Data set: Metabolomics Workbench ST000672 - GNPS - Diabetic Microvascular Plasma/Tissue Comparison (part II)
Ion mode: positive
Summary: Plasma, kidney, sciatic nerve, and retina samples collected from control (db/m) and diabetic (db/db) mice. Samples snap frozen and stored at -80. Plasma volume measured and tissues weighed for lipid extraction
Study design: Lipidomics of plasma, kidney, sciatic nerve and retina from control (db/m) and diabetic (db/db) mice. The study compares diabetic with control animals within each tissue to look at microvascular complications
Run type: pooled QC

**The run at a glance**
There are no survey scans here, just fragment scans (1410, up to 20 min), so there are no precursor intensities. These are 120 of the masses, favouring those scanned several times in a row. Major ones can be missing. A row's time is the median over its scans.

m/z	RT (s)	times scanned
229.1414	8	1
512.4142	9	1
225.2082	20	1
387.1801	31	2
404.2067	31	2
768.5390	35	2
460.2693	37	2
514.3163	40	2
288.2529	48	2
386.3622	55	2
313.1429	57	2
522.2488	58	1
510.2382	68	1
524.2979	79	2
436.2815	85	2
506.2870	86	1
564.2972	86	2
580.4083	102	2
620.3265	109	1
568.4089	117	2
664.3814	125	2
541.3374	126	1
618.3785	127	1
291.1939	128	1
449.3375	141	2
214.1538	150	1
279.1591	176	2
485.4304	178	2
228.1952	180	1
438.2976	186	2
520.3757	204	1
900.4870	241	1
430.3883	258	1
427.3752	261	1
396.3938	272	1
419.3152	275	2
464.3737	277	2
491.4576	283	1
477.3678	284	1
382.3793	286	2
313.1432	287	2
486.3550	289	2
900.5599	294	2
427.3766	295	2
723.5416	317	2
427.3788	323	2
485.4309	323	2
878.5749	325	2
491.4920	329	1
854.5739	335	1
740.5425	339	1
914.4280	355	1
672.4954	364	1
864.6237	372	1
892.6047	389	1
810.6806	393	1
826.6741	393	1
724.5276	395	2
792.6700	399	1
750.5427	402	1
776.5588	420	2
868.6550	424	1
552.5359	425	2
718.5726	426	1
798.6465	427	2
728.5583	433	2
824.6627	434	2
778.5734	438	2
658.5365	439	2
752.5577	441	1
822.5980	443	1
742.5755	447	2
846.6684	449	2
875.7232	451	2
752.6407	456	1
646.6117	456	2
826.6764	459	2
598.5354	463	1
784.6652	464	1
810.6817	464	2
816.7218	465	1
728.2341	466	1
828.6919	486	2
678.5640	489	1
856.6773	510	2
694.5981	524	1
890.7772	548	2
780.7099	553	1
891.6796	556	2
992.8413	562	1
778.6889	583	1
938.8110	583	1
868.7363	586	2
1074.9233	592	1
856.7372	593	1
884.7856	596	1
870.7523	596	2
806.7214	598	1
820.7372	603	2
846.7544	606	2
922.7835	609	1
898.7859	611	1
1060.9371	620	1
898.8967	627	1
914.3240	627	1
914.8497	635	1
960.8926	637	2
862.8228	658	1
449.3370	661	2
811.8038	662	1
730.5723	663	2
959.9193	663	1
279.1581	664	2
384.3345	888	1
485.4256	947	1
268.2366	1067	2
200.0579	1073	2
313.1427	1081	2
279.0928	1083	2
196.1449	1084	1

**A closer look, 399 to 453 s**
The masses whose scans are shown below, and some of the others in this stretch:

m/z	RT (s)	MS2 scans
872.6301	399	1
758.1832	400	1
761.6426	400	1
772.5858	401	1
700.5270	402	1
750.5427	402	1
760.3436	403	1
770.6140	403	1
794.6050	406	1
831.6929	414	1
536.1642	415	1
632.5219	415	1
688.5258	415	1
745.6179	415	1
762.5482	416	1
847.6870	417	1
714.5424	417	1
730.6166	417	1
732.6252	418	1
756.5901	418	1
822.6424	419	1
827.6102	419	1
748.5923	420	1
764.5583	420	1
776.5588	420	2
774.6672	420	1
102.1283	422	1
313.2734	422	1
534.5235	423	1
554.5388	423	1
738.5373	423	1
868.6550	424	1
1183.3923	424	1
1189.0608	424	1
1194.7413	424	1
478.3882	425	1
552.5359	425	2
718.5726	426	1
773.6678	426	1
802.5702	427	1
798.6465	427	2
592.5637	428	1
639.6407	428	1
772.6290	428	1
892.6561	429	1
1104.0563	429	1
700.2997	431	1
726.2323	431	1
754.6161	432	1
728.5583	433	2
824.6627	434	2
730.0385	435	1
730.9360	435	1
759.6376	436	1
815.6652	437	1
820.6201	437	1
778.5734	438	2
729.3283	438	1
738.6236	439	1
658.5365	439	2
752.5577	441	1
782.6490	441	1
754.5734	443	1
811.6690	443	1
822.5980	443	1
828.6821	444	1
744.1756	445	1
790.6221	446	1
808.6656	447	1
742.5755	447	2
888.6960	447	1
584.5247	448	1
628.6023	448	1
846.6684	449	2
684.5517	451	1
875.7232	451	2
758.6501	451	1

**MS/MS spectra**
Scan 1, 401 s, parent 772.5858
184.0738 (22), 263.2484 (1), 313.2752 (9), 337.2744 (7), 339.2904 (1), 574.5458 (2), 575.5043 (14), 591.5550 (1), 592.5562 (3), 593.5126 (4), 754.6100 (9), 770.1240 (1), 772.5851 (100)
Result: Precursor ion composition C43H83NO8P+; no structure assigned.
Annotated peaks: 184.0738 = C5H15NO4P+; 313.2752 = C19H37O3+; 337.2744 = C21H37O3+; 339.2904 = C21H39O3+; 575.5043 = C37H67O4+; 593.5126 = C37H69O5+; 772.5851 = C43H83NO8P+ (precursor)

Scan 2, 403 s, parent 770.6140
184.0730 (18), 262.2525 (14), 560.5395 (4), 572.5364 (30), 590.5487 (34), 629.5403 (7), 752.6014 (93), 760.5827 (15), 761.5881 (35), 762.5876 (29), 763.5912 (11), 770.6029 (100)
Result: C44H84NO9+; most likely C44H83NO9 as [M+H]+. No structure assigned. Class: Sphingolipids.
Annotated peaks: 262.2525 = C18H32N+; 560.5395 = C37H70NO2+; 590.5487 = C38H72NO3+; 752.6014 = C44H82NO8+ (H2O lost)

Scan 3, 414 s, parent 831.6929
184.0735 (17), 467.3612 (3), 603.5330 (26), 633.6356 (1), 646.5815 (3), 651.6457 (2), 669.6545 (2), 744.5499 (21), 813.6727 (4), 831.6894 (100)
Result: Tentative composition C47H96N2O7P+.

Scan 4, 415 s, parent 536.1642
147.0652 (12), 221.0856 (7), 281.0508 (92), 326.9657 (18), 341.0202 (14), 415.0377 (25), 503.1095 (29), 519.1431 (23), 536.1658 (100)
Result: Likely siloxane background ion.

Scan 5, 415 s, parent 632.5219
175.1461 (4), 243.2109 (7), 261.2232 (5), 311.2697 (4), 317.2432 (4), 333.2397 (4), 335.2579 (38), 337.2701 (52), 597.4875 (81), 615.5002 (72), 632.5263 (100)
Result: C39H70NO5+; most likely C39H66O5 as [M+NH4]+. No structure assigned. Class: Glycerolipids.
Annotated peaks: 243.2109 = C18H27+; 261.2232 = C18H29O+; 335.2579 = C21H35O3+; 597.4875 = C39H65O4+ (H2O + NH3 lost); 615.5002 = C39H67O5+ (NH3 lost); 632.5263 = C39H70NO5+ (precursor)

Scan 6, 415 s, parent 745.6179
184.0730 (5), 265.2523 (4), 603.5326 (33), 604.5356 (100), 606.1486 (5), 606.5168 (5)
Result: Tentatively the lipid PE-Cer 40:1;O2 (C42H85N2O6P, [M+H]+).
Annotated peaks: 184.0730 = C5H15NO4P+; 265.2523 = C18H33O+

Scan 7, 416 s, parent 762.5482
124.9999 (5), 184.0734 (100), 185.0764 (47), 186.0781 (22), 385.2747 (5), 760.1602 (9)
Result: Tentative composition C44H77NO7P+. Class: Glycerophospholipids.
Annotated peaks: 124.9999 = C2H6O4P+; 184.0734 = C5H15NO4P+; 385.2747 = C25H37O3+

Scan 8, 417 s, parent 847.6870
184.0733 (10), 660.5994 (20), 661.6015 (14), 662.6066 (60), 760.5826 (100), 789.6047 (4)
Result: Likely the lipid PC 39:1 (C47H92NO8P, [M+NH4]+). This scan alone may not settle the call.
Annotated peaks: 184.0733 = C5H15NO4P+; 662.6066 = C42H80NO4+; 760.5826 = C42H83NO8P+ (C5H13N lost)

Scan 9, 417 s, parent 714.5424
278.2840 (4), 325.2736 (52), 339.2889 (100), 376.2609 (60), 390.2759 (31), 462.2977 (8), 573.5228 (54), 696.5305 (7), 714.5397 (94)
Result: Tentative composition C40H77NO7P+.
Annotated peaks: 278.2840 = C19H36N+; 325.2736 = C20H37O3+; 339.2889 = C21H39O3+; 376.2609 = C19H39NO4P+; 390.2759 = C20H41NO4P+; 462.2977 = C23H45NO6P+; 573.5228 = C38H69O3+; 696.5305 = C40H75NO6P+ (H2O lost); 714.5397 = C40H77NO7P+ (precursor)

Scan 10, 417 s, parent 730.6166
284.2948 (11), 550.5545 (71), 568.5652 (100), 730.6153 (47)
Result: Likely the lipid HexCer 36:0;O2 (C42H83NO8, [M+H]+).
Annotated peaks: 284.2948 = C18H38NO+; 550.5545 = C36H72NO2+; 568.5652 = C36H74NO3+; 730.6153 = C42H84NO8+ (precursor)

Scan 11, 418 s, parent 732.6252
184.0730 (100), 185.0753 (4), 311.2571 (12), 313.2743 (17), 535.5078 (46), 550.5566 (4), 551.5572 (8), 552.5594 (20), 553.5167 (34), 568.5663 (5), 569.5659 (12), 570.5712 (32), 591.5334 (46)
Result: Mass differences fit C6H10O5 to 570.5712. Tentative formulas, best first: C42H87NO6P+, score 0.46. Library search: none.

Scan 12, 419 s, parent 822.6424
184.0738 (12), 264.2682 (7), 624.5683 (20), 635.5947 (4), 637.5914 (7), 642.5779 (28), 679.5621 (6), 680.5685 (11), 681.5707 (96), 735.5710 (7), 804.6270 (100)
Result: Composition C48H88NO9+; not identified further. Class: Sphingolipids.
Annotated peaks: 264.2682 = C18H34N+; 635.5947 = C41H79O4+; 637.5914 = C44H77O2+; 679.5621 = C45H75O4+; 680.5685 = C37H78NO9+; 681.5707 = C41H77O7+

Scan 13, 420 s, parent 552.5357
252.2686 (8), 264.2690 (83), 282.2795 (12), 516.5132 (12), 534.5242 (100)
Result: Cer 18:1;O2/17:0, C35H69NO3, [M+H]+; ceramide by its class-specific fragments.
Annotated peaks: 252.2686 = C17H34N+; 264.2690 = C18H34N+; 282.2795 = C18H36NO+; 516.5132 = C35H66NO+ (2 H2O lost); 534.5242 = C35H68NO2+ (H2O lost)

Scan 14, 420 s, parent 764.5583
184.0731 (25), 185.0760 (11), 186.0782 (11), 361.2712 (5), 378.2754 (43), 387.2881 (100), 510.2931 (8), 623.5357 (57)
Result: Composition C44H79NO7P+; not identified further. Class: Glycerophospholipids.
Annotated peaks: 184.0731 = C5H15NO4P+; 378.2754 = C19H41NO4P+; 387.2881 = C25H39O3+

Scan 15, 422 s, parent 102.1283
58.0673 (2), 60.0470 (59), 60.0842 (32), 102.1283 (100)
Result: Tentative composition C6H16N+.

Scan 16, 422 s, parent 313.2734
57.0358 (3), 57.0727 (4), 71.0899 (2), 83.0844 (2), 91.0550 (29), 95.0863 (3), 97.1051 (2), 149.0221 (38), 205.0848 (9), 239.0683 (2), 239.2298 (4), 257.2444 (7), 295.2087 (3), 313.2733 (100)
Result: Fragments with one fitting formula: 95.0863 C7H11+, 91.0550 C7H7+. Possible markers: 91.0550 (benzyl or tropylium). No formula scored well. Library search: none.

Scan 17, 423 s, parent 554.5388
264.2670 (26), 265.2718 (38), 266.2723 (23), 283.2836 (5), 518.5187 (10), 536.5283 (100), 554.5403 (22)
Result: Mass differences fit H2O to 536.5283, 2 H2O to 518.5187. No formula scored well. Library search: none.

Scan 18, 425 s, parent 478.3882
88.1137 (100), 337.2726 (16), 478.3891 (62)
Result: Tentative composition C29H52NO4+. This scan alone may not settle the call. Much of the strong signal is not assigned to this ion.

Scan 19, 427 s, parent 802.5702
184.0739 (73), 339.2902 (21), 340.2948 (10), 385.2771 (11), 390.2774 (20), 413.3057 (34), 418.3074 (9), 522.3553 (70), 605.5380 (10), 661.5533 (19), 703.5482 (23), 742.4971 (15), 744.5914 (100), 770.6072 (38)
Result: Composition C47H81NO7P+; not identified further. Class: Glycerophospholipids.
Annotated peaks: 184.0739 = C5H15NO4P+; 339.2902 = C21H39O3+; 385.2771 = C28H35N+•; 418.3074 = C22H45NO4P+; 742.4971 = C44H71O7P+•

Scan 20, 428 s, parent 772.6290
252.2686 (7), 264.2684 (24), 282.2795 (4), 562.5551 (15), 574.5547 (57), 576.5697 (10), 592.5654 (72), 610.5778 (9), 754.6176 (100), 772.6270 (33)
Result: Lipid HexCer 38:1;O3 (C44H85NO9, [M+H]+); chains and positions are not fixed.
Annotated peaks: 252.2686 = C17H34N+; 264.2684 = C18H34N+; 282.2795 = C18H36NO+; 562.5551 = C37H72NO2+; 574.5547 = C38H72NO2+; 576.5697 = C38H74NO2+; 592.5654 = C38H74NO3+; 610.5778 = C38H76NO4+; 754.6176 = C44H84NO8+ (H2O lost); 772.6270 = C44H86NO9+ (precursor)

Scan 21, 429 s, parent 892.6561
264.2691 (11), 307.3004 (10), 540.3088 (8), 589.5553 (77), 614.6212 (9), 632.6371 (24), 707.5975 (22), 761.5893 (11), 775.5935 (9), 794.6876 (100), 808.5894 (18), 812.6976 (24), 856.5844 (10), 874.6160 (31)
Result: C48H94NO11S+; most likely C48H93NO11S as [M+H]+. No structure assigned. This scan alone may not settle the call.
Annotated peaks: 264.2691 = C18H34N+; 307.3004 = C21H39O+; 589.5553 = C39H73O3+; 614.6212 = C42H80NO+; 632.6371 = C42H82NO2+; 761.5893 = C46H81O8+; 794.6876 = C48H92NO7+ (H2O4S lost); 808.5894 = C47H84O8S+•; 812.6976 = C48H94NO8+ (SO3 lost); 874.6160 = C48H90O11S+•

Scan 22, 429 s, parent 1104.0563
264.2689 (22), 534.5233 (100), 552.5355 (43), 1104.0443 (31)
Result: Appears at about the same time as scan 13, and together they fit one molecule, C35H69NO3, as [M+H]+ there and [2M+H]+ here. The ion is then C70H139N2O6+.

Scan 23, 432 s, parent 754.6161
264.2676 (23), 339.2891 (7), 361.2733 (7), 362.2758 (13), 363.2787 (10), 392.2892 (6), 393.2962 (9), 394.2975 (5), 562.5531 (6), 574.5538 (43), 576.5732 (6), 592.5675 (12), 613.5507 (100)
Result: Appears at about the same time as scan 20, and together they fit one molecule, C44H85NO9, as [M+H]+ there and [M+H-H2O]+ here. The ion is then C44H84NO8+.

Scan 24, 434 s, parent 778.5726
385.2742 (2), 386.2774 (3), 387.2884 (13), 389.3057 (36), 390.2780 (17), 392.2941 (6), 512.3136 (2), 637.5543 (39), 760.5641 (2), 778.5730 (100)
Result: Composition C45H81NO7P+; not identified further. Class: Glycerophospholipids.
Annotated peaks: 387.2884 = C25H39O3+; 389.3057 = C25H41O3+; 512.3136 = C27H47NO6P+; 760.5641 = C45H79NO6P+ (H2O lost); 778.5730 = C45H81NO7P+ (precursor)

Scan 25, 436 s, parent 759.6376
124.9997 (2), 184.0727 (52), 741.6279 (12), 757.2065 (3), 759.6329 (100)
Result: Level 3: SM 38:1;O2 | C43H87N2O6P | [M+H]+. Sum composition; the individual chains are not resolved.
Annotated peaks: 124.9997 = C2H6O4P+; 184.0727 = C5H15NO4P+; 741.6279 = C43H86N2O5P+ (H2O lost); 759.6329 = C43H88N2O6P+ (precursor)

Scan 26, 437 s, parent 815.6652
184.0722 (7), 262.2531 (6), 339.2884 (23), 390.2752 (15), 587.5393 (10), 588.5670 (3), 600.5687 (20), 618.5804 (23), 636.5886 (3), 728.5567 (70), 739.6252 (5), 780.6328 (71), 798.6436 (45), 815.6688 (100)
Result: Tentative composition C46H92N2O7P+.
Annotated peaks: 184.0722 = C5H15NO4P+; 262.2531 = C18H32N+; 339.2884 = C21H39O3+; 390.2752 = C20H41NO4P+; 618.5804 = C40H76NO3+; 728.5567 = C41H79NO7P+ (C5H13N lost); 815.6688 = C46H92N2O7P+ (precursor)

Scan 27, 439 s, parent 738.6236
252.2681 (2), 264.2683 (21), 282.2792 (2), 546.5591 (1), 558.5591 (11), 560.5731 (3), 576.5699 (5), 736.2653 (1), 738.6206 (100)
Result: Likely the lipid HexCer 38:1;O2 (C44H85NO8, [M+H-H2O]+).
Annotated peaks: 252.2681 = C17H34N+; 264.2683 = C18H34N+; 282.2792 = C18H36NO+; 546.5591 = C37H72NO+; 558.5591 = C38H72NO+; 560.5731 = C38H74NO+; 576.5699 = C38H74NO2+; 738.6206 = C44H84NO7+ (precursor)

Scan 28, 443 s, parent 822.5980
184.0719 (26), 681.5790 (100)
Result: Composition C47H85NO8P+; not identified further.

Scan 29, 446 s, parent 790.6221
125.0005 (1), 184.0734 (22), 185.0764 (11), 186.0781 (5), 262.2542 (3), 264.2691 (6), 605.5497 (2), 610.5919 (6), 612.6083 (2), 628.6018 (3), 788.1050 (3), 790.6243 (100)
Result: Likely the lipid PC 36:1 (C44H86NO8P, [M+H]+). The selected precursor is its M+2 isotope peak.

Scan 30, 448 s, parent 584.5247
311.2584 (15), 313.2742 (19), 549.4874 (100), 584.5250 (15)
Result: C35H70NO5+; most likely C35H66O5 as [M+NH4]+. No structure assigned. Class: Glycerolipids.
Annotated peaks: 311.2584 = C19H35O3+; 313.2742 = C19H37O3+; 549.4874 = C35H65O4+ (H2O + NH3 lost); 584.5250 = C35H70NO5+ (precursor)

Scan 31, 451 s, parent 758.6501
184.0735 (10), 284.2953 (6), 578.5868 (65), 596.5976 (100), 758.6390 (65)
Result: Likely the lipid HexCer 38:0;O2 (C44H87NO8, [M+H]+).
Annotated peaks: 284.2953 = C18H38NO+; 578.5868 = C38H76NO2+; 596.5976 = C38H78NO3+

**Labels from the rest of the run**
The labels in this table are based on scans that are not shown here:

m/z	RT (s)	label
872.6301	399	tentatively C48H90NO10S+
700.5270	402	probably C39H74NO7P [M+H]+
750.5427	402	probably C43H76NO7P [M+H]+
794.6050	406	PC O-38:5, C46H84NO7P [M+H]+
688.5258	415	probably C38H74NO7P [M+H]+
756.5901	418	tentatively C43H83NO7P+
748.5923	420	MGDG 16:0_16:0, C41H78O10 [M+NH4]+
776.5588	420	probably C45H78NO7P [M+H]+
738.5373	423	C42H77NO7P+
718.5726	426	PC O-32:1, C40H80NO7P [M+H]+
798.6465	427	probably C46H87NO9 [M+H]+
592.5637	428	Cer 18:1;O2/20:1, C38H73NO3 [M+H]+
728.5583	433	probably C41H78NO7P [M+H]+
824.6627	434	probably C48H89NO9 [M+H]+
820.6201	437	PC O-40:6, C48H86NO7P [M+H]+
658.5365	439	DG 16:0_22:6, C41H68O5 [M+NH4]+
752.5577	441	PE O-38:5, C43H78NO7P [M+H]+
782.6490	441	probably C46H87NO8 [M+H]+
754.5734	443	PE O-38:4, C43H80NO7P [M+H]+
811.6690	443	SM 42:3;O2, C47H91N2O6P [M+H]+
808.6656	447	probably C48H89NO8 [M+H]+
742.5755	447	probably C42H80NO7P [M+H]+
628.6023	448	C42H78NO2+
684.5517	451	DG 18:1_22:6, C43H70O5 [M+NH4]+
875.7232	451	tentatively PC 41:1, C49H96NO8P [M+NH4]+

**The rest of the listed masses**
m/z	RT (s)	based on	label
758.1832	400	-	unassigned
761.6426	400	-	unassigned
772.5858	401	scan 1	C43H83NO8P+
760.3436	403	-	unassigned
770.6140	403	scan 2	probably C44H83NO9 [M+H]+
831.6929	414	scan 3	tentatively C47H96N2O7P+
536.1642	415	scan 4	probably a siloxane background ion
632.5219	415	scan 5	probably C39H66O5 [M+NH4]+
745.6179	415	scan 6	tentatively PE-Cer 40:1;O2, C42H85N2O6P [M+H]+
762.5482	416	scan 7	tentatively C44H77NO7P+
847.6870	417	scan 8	likely PC 39:1, C47H92NO8P [M+NH4]+
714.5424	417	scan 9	tentatively C40H77NO7P+
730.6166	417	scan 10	likely HexCer 36:0;O2, C42H83NO8 [M+H]+
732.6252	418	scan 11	unassigned
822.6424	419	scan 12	C48H88NO9+
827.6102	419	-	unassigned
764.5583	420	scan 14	C44H79NO7P+
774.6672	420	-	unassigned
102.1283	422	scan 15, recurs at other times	tentatively C6H16N+ (perhaps background, or a peak's tail)
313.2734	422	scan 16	unassigned
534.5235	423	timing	probably [M+H-H2O]+ of the molecule that gives 552.5359 (Cer 18:1;O2/17:0)
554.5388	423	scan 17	unassigned
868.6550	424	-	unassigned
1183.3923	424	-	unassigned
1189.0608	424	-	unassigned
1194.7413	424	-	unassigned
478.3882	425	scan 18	tentatively C29H52NO4+ (the spectrum may be mixed)
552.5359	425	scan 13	Cer 18:1;O2/17:0, C35H69NO3 [M+H]+
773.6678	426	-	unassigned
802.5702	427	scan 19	C47H81NO7P+
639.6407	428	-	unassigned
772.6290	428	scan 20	HexCer 38:1;O3, C44H85NO9 [M+H]+
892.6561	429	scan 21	probably C48H93NO11S [M+H]+
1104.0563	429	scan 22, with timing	probably [2M+H]+ of the molecule that gives 552.5359 (Cer 18:1;O2/17:0)
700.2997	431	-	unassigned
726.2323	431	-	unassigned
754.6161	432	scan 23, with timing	probably [M+H-H2O]+ of the molecule that gives 772.6290 (HexCer 38:1;O3)
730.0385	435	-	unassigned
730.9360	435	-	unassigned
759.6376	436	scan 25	SM 38:1;O2, C43H87N2O6P [M+H]+
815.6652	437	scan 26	tentatively C46H92N2O7P+
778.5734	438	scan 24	C45H81NO7P+
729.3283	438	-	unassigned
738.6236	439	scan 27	likely HexCer 38:1;O2, C44H85NO8 [M+H-H2O]+
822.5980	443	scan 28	probably C47H85NO8P+
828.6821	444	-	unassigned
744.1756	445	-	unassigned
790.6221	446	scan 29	perhaps an isotope peak of C44H87NO8P+
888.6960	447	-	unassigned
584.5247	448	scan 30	probably C35H66O5 [M+NH4]+
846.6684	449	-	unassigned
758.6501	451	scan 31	likely HexCer 38:0;O2, C44H87NO8 [M+H]+

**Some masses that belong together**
- At 425 s, 3 masses probably come from one molecule, Cer 18:1;O2/17:0 (C35H69NO3): 552.5359 [M+H]+, 534.5235 [M+H-H2O]+ and 1104.0563 [2M+H]+.
- At 428 s, 2 masses probably come from one molecule, HexCer 38:1;O3 (C44H85NO9): 772.6290 [M+H]+ and 754.6161 [M+H-H2O]+.